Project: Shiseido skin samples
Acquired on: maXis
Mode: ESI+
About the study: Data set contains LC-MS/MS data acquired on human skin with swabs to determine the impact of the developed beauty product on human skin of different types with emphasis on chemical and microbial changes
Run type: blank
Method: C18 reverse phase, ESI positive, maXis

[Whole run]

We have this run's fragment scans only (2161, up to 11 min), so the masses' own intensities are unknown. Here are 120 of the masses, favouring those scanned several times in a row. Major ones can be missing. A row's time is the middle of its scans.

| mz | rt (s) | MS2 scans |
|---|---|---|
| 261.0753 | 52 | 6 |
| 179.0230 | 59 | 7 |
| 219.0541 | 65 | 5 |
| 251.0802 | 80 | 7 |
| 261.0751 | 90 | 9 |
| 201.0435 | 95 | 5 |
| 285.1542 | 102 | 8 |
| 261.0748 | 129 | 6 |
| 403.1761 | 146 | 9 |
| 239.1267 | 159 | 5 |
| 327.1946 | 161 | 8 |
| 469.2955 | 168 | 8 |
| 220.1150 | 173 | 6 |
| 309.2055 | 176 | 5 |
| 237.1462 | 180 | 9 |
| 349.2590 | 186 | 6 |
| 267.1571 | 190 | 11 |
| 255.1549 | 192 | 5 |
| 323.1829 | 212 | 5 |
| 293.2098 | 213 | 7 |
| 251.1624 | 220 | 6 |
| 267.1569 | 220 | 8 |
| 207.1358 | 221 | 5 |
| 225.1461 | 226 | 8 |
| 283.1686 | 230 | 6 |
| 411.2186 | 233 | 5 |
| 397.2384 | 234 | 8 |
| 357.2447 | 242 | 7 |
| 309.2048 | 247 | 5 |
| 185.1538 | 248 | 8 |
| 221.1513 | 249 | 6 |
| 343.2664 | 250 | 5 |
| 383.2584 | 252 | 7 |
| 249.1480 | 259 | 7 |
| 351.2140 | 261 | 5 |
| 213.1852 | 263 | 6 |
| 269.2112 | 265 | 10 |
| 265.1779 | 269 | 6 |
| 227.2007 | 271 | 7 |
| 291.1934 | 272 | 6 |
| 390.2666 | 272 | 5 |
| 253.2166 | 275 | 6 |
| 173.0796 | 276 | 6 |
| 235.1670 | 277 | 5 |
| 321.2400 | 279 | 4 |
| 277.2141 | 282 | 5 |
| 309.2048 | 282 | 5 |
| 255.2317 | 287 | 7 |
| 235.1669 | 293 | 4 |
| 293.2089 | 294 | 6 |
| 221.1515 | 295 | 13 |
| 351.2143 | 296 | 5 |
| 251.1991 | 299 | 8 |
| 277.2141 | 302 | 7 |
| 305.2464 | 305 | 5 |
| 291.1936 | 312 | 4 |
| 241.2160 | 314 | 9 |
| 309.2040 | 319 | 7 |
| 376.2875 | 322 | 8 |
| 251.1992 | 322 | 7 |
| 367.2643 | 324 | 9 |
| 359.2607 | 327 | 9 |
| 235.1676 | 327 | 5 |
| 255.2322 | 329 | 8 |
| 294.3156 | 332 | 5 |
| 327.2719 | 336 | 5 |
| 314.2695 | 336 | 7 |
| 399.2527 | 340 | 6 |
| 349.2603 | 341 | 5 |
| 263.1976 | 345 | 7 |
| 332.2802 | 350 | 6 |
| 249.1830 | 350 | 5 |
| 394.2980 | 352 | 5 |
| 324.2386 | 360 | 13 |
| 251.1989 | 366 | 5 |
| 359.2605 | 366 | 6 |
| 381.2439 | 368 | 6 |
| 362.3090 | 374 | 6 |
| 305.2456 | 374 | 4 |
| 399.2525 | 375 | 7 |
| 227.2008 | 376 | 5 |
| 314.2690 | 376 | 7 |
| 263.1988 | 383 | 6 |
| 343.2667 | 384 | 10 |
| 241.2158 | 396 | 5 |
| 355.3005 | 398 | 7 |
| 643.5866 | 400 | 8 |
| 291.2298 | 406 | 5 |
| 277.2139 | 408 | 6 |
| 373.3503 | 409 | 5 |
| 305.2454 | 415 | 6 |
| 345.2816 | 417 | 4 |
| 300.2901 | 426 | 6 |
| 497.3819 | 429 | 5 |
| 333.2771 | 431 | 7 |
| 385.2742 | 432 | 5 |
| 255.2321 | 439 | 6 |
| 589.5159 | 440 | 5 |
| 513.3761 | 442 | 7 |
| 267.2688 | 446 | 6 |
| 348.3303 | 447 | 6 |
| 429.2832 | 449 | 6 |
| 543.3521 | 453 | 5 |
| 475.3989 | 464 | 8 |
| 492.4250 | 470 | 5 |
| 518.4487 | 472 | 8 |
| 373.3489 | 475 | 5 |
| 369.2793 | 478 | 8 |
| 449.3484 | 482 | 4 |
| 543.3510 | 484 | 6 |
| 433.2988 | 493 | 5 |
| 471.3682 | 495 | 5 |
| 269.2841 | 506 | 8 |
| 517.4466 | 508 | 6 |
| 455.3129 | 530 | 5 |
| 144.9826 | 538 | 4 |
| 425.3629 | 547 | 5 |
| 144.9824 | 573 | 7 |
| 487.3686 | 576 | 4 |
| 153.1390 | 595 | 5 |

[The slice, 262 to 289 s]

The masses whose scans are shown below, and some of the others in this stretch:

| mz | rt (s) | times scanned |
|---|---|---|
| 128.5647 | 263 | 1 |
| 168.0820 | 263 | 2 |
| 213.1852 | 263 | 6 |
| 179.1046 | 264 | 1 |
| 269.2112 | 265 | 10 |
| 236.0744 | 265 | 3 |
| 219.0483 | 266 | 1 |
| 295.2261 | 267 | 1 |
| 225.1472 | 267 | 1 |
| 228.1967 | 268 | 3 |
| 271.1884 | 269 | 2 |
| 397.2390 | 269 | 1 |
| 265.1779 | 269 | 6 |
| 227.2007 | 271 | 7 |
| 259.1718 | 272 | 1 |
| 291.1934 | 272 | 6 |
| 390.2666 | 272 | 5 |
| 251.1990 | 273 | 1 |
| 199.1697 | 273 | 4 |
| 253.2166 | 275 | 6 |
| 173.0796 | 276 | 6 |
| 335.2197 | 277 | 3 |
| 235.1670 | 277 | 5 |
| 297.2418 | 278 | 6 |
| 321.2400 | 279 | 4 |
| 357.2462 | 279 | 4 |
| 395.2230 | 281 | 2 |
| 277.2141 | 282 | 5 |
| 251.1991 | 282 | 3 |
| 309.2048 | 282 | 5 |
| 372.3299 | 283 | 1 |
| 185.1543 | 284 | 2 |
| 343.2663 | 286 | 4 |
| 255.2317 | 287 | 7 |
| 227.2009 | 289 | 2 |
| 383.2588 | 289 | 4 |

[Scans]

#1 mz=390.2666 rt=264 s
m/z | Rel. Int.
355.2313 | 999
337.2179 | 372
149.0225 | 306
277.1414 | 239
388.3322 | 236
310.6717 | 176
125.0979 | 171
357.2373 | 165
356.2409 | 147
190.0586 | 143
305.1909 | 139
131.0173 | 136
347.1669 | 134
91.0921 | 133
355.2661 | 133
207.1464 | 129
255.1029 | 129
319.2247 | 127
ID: Best ion formula, uncertain: C23H36NO4+. Confidence 0.54.
Annotated peaks:
  m/z 125.0979 C8H13O+
  m/z 149.0225 C8H5O3+
  m/z 277.1414 C16H21O4+
  m/z 305.1909 C22H25O+
  m/z 319.2247 C20H31O3+
  m/z 337.2179 C23H29O2+
  m/z 355.2313 C23H31O3+

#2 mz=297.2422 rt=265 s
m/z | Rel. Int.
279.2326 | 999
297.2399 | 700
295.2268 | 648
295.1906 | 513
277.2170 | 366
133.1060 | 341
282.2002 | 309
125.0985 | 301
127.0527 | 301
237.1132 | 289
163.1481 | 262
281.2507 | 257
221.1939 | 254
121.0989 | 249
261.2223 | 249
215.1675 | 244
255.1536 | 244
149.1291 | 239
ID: Best ion formula, uncertain: C18H33O3+. Some main peaks are unassigned, so the spectrum may be mixed.

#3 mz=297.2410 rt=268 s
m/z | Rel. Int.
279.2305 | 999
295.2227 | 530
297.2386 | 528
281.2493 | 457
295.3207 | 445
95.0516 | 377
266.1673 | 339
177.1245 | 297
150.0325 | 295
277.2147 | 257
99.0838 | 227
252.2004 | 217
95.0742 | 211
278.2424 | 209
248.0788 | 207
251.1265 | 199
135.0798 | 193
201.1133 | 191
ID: Precursor loses H2O to 279.2305. No formula scored well. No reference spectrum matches.

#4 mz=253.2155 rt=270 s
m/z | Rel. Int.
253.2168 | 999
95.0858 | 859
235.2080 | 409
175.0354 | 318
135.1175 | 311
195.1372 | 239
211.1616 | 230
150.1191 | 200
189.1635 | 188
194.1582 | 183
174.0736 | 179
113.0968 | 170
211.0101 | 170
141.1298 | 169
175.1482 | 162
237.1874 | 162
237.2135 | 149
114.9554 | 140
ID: Best ion formula, uncertain: C16H29O2+.

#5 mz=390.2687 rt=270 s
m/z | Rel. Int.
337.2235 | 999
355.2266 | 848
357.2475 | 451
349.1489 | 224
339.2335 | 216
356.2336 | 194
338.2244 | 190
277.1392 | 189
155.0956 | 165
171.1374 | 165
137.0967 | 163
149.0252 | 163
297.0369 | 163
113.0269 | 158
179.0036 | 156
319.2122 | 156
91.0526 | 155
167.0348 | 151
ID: Tentative formulas, best first: C20H40NO4S+ 0.29. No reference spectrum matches.

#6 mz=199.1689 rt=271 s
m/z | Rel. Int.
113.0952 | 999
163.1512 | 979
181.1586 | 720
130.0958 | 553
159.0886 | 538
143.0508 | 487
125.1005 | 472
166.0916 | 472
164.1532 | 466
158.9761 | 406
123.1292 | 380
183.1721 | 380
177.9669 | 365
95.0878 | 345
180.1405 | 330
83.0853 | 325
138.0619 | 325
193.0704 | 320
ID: Precursor loses H2O to 181.1586. By mass alone: 83.0853 C6H11+. No formula scored well. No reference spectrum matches.

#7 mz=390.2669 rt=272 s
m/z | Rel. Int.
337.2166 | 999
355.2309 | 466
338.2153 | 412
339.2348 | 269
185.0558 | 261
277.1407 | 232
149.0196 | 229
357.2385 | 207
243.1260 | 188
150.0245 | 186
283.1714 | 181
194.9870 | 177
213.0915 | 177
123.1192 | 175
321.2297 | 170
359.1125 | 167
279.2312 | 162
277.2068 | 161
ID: Best ion formula, uncertain: C23H36NO4+.

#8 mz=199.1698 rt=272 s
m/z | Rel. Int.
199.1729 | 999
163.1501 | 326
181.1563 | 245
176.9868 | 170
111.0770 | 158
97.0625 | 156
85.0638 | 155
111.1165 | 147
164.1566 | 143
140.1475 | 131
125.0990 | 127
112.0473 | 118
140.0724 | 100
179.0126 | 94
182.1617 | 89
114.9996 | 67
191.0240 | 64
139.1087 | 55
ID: Precursor loses 2 H2O to 163.1501. By mass alone: 111.1165 C8H15+. No formula scored well. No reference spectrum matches.

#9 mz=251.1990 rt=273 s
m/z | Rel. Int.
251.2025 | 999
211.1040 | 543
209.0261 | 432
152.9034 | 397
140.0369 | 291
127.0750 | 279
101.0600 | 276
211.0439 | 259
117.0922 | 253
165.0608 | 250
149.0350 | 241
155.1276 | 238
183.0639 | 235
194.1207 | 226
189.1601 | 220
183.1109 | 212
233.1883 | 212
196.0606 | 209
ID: Best ion formula, uncertain: C16H27O2+. Another ion of the same compound would help confirm this. Some main peaks are unassigned, so the spectrum may be mixed.

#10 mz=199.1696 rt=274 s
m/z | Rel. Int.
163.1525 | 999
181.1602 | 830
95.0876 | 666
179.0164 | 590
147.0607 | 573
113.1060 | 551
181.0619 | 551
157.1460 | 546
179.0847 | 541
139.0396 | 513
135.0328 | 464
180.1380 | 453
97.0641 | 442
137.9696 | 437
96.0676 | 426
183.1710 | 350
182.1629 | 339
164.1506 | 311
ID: Precursor loses H2O to 181.1602. No formula scored well. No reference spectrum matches.

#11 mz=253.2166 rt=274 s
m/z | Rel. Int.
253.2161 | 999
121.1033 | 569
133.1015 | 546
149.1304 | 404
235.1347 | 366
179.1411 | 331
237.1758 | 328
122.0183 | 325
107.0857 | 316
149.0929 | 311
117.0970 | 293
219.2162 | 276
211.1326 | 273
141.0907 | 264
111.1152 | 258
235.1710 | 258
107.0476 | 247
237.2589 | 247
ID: Best ion formula, uncertain: C16H29O2+. This scan alone may not settle the call.

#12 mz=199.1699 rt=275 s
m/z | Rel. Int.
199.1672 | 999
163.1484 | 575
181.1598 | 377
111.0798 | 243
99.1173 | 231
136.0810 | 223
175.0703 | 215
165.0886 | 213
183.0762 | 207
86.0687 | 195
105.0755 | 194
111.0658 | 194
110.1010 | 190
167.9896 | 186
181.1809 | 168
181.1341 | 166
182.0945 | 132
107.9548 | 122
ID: Ion C12H23O2+, likely [M+H]+ of C12H22O2; structure open.

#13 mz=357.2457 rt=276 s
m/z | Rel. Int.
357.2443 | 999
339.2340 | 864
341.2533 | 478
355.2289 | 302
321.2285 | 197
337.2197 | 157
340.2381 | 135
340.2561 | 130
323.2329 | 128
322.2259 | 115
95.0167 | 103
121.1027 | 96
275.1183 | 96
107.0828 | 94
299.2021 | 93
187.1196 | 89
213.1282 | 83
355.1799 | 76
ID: Precursor loses H2O to 339.2340. By mass alone: 121.1027 C9H13+. No formula scored well. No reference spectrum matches.

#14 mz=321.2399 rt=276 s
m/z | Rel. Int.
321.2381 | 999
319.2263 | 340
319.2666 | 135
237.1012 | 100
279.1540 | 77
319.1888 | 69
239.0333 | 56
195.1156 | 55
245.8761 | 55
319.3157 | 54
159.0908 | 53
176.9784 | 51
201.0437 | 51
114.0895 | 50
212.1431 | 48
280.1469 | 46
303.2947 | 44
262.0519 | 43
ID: No formula scored well. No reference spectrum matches.

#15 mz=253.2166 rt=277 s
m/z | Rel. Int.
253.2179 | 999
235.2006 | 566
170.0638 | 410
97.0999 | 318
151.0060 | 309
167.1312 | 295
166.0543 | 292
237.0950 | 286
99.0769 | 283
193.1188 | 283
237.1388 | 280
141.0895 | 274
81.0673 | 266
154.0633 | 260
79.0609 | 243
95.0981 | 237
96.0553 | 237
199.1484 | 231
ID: Best ion formula, uncertain: C16H29O2+. This scan alone may not settle the call. Some main peaks are unassigned, so the spectrum may be mixed.

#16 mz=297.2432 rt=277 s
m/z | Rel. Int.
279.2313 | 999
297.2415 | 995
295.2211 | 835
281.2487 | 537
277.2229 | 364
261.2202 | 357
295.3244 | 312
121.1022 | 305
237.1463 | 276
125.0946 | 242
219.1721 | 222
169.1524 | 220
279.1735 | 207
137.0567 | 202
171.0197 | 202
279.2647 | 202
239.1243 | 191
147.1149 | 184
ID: Best ion formula, uncertain: C18H33O3+.

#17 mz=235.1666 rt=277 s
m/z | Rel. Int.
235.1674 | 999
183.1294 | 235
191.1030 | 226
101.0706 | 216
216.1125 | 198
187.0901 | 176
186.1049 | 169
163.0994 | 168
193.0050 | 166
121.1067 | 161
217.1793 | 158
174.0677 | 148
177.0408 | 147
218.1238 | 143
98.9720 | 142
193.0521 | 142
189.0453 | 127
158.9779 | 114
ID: Ion formula C13H24NaO2+; adduct and structure open. Another ion of the same compound would help confirm this. Some main peaks are unassigned, so the spectrum may be mixed.

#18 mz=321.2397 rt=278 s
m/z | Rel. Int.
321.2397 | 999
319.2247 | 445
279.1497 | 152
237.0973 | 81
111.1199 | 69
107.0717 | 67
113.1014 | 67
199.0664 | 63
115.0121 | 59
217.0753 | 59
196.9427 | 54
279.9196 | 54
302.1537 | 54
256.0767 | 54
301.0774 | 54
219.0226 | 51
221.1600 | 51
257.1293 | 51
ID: Best ion formula, uncertain: C18H34NaO3+. Another ion of the same compound would help confirm this.

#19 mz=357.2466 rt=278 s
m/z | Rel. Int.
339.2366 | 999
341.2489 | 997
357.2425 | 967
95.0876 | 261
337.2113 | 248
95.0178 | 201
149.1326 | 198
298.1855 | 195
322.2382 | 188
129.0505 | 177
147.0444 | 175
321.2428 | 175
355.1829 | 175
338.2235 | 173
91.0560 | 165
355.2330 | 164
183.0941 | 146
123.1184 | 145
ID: Precursor loses H2O to 339.2366. By mass alone: 123.1184 C9H15+. No formula scored well. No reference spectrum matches.

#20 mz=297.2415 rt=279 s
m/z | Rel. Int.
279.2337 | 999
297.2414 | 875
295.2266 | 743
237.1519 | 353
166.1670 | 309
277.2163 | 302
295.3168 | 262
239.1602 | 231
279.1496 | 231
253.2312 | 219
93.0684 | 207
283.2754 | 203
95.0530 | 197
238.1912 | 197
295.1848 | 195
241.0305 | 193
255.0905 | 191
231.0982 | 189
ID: Best ion formula, uncertain: C18H33O3+.

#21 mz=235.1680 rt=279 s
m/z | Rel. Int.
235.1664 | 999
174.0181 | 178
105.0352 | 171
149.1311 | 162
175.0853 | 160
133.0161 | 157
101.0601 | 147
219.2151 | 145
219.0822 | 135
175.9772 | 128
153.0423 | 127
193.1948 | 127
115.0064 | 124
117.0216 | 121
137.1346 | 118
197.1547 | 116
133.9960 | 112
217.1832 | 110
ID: Best ion formula, uncertain: C13H24NaO2+. Another ion of the same compound would help confirm this.

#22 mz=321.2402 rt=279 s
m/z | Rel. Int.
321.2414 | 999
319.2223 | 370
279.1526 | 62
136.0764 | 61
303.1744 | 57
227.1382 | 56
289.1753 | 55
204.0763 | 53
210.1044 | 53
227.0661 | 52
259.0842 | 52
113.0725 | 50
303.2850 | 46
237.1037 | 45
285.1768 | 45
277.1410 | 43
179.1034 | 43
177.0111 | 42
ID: By mass alone: 113.0725 C5H9N2O+. Tentative formulas, best first: C15H33N2O5+ 0.09. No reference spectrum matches.

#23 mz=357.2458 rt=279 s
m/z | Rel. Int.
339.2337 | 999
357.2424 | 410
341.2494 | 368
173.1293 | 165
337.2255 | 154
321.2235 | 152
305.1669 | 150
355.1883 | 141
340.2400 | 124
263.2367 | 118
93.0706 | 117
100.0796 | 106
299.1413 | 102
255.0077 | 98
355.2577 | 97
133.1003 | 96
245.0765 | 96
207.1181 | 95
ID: Precursor loses H2O to 339.2337, 2 H2O to 321.2235. Tentative formulas, best first: C23H33O3+ 0.59. If C23H33O3+: assigned ions: 339.2337 C23H31O2+, 321.2235 C23H29O+, 133.1003 C10H13+, 93.0706 C7H9+. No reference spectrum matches.

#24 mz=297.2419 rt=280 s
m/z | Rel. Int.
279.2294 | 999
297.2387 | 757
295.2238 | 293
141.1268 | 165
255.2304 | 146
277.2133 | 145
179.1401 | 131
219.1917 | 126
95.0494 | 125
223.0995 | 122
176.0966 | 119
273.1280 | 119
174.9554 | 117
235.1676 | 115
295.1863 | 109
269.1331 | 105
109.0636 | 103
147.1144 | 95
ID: Precursor loses H2O to 279.2294, C2H2O to 255.2304. Tentative formulas, best first: C18H33O3+ 0.92. Top candidate: [M+H]+ of C18H32O3. If C18H33O3+: assigned product ions: 279.2294 C18H31O2+, 255.2304 C16H31O2+, 235.1676 C15H23O2+, 141.1268 C9H17O+, 109.0636 C7H9O+, 95.0494 C6H7O+. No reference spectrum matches.

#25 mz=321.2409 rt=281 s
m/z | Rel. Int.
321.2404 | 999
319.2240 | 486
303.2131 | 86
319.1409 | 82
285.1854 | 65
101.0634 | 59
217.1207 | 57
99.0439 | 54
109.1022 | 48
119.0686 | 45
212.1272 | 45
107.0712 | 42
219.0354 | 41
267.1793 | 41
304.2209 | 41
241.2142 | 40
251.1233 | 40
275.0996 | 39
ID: Best ion formula, uncertain: C18H34NaO3+. Another ion of the same compound would help confirm this.

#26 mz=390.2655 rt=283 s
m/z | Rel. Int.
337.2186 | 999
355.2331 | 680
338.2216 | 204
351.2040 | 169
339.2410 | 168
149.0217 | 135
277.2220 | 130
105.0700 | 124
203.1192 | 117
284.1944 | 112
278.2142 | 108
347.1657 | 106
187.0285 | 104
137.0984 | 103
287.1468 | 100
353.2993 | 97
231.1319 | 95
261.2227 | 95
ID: Best ion formula, uncertain: C23H36NO4+. Confidence 0.69.
Annotated peaks:
  m/z 105.0700 C8H9+
  m/z 149.0217 C8H5O3+
  m/z 261.2227 C18H29O+
  m/z 278.2142 C17H28NO2+
  m/z 337.2186 C23H29O2+
Ranked candidates for C23H32O4 [M+NH4]+:
  Carda-5,20(22)-dienolide, 3,14-dihydroxy-, (3beta,9xi)-, CC12CCC(O)CC1=CCC1C2CCC2(C)C(C3=CC(=O)OC3)CCC12O 13%
  Canarigenin, CC12CCC(O)C=C1CCC1C2CCC2(C)C(C3=CC(=O)OC3)CCC12O 9%
  Adynerigenine, CC12CCC(O)CC1CCC13OC14CCC(C1=CC(=O)OC1)C4(C)CCC23 4%
  none of these 74%

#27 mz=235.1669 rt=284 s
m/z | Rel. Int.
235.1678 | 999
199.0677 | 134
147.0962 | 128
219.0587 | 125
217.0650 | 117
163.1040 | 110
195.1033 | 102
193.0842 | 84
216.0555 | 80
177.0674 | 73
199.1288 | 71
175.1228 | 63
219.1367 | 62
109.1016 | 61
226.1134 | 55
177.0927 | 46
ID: Ion formula C13H24NaO2+; adduct and structure open. Another ion of the same compound would help confirm this.

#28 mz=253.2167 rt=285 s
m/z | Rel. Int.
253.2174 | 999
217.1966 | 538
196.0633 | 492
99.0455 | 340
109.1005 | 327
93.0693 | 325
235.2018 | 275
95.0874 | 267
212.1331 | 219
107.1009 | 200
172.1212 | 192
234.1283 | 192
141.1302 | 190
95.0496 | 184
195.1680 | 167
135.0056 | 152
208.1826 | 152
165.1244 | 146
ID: Best ion formula, uncertain: C16H29O2+.

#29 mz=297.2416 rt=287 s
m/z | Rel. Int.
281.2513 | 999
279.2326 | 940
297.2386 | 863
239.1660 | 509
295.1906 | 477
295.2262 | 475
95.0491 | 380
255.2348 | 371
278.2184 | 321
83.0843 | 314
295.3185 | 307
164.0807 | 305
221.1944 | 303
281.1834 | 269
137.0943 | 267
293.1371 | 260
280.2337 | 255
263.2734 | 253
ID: Precursor loses H2O to 279.2326. By mass alone: 83.0843 C6H11+. No formula scored well. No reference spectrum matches.

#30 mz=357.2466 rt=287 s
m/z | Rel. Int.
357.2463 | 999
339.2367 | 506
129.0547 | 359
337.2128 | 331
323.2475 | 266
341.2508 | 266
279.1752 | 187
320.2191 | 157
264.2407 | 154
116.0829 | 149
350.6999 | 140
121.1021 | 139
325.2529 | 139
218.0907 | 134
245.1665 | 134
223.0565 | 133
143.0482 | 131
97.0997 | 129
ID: Precursor loses H2O to 339.2367. By mass alone: 121.1021 C9H13+, 97.0997 C7H13+. No formula scored well. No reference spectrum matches.

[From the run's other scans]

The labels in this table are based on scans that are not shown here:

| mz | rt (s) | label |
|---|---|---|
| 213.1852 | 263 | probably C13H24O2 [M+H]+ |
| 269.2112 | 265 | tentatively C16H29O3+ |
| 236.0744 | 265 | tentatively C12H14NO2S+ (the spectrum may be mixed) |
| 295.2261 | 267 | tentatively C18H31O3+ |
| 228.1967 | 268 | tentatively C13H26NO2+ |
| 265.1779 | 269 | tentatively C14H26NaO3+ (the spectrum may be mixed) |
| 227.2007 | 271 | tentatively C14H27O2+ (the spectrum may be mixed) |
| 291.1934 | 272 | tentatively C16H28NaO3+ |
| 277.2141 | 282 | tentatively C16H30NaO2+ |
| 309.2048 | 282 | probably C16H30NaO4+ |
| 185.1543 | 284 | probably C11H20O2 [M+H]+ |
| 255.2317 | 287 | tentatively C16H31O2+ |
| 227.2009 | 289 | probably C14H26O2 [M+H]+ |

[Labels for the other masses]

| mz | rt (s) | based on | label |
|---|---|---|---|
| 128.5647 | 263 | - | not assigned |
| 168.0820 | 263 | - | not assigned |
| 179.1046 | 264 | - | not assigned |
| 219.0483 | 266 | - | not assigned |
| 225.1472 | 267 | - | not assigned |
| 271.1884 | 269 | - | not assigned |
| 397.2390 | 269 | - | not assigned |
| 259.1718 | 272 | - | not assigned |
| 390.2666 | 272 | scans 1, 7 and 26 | tentatively C23H36NO4+ |
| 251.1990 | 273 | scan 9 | tentatively C16H27O2+ (the spectrum may be mixed) |
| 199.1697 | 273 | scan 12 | probably C12H22O2 [M+H]+ |
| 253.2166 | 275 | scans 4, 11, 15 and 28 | tentatively C16H29O2+ |
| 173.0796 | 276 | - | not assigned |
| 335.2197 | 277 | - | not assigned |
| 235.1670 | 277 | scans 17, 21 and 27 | probably C13H24NaO2+ (the spectrum may be mixed) |
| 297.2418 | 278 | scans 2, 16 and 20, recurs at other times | tentatively C18H33O3+ (the spectrum may be mixed) (perhaps background, or a peak's tail) |
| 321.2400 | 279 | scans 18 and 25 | tentatively C18H34NaO3+ |
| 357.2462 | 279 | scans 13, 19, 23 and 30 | not assigned |
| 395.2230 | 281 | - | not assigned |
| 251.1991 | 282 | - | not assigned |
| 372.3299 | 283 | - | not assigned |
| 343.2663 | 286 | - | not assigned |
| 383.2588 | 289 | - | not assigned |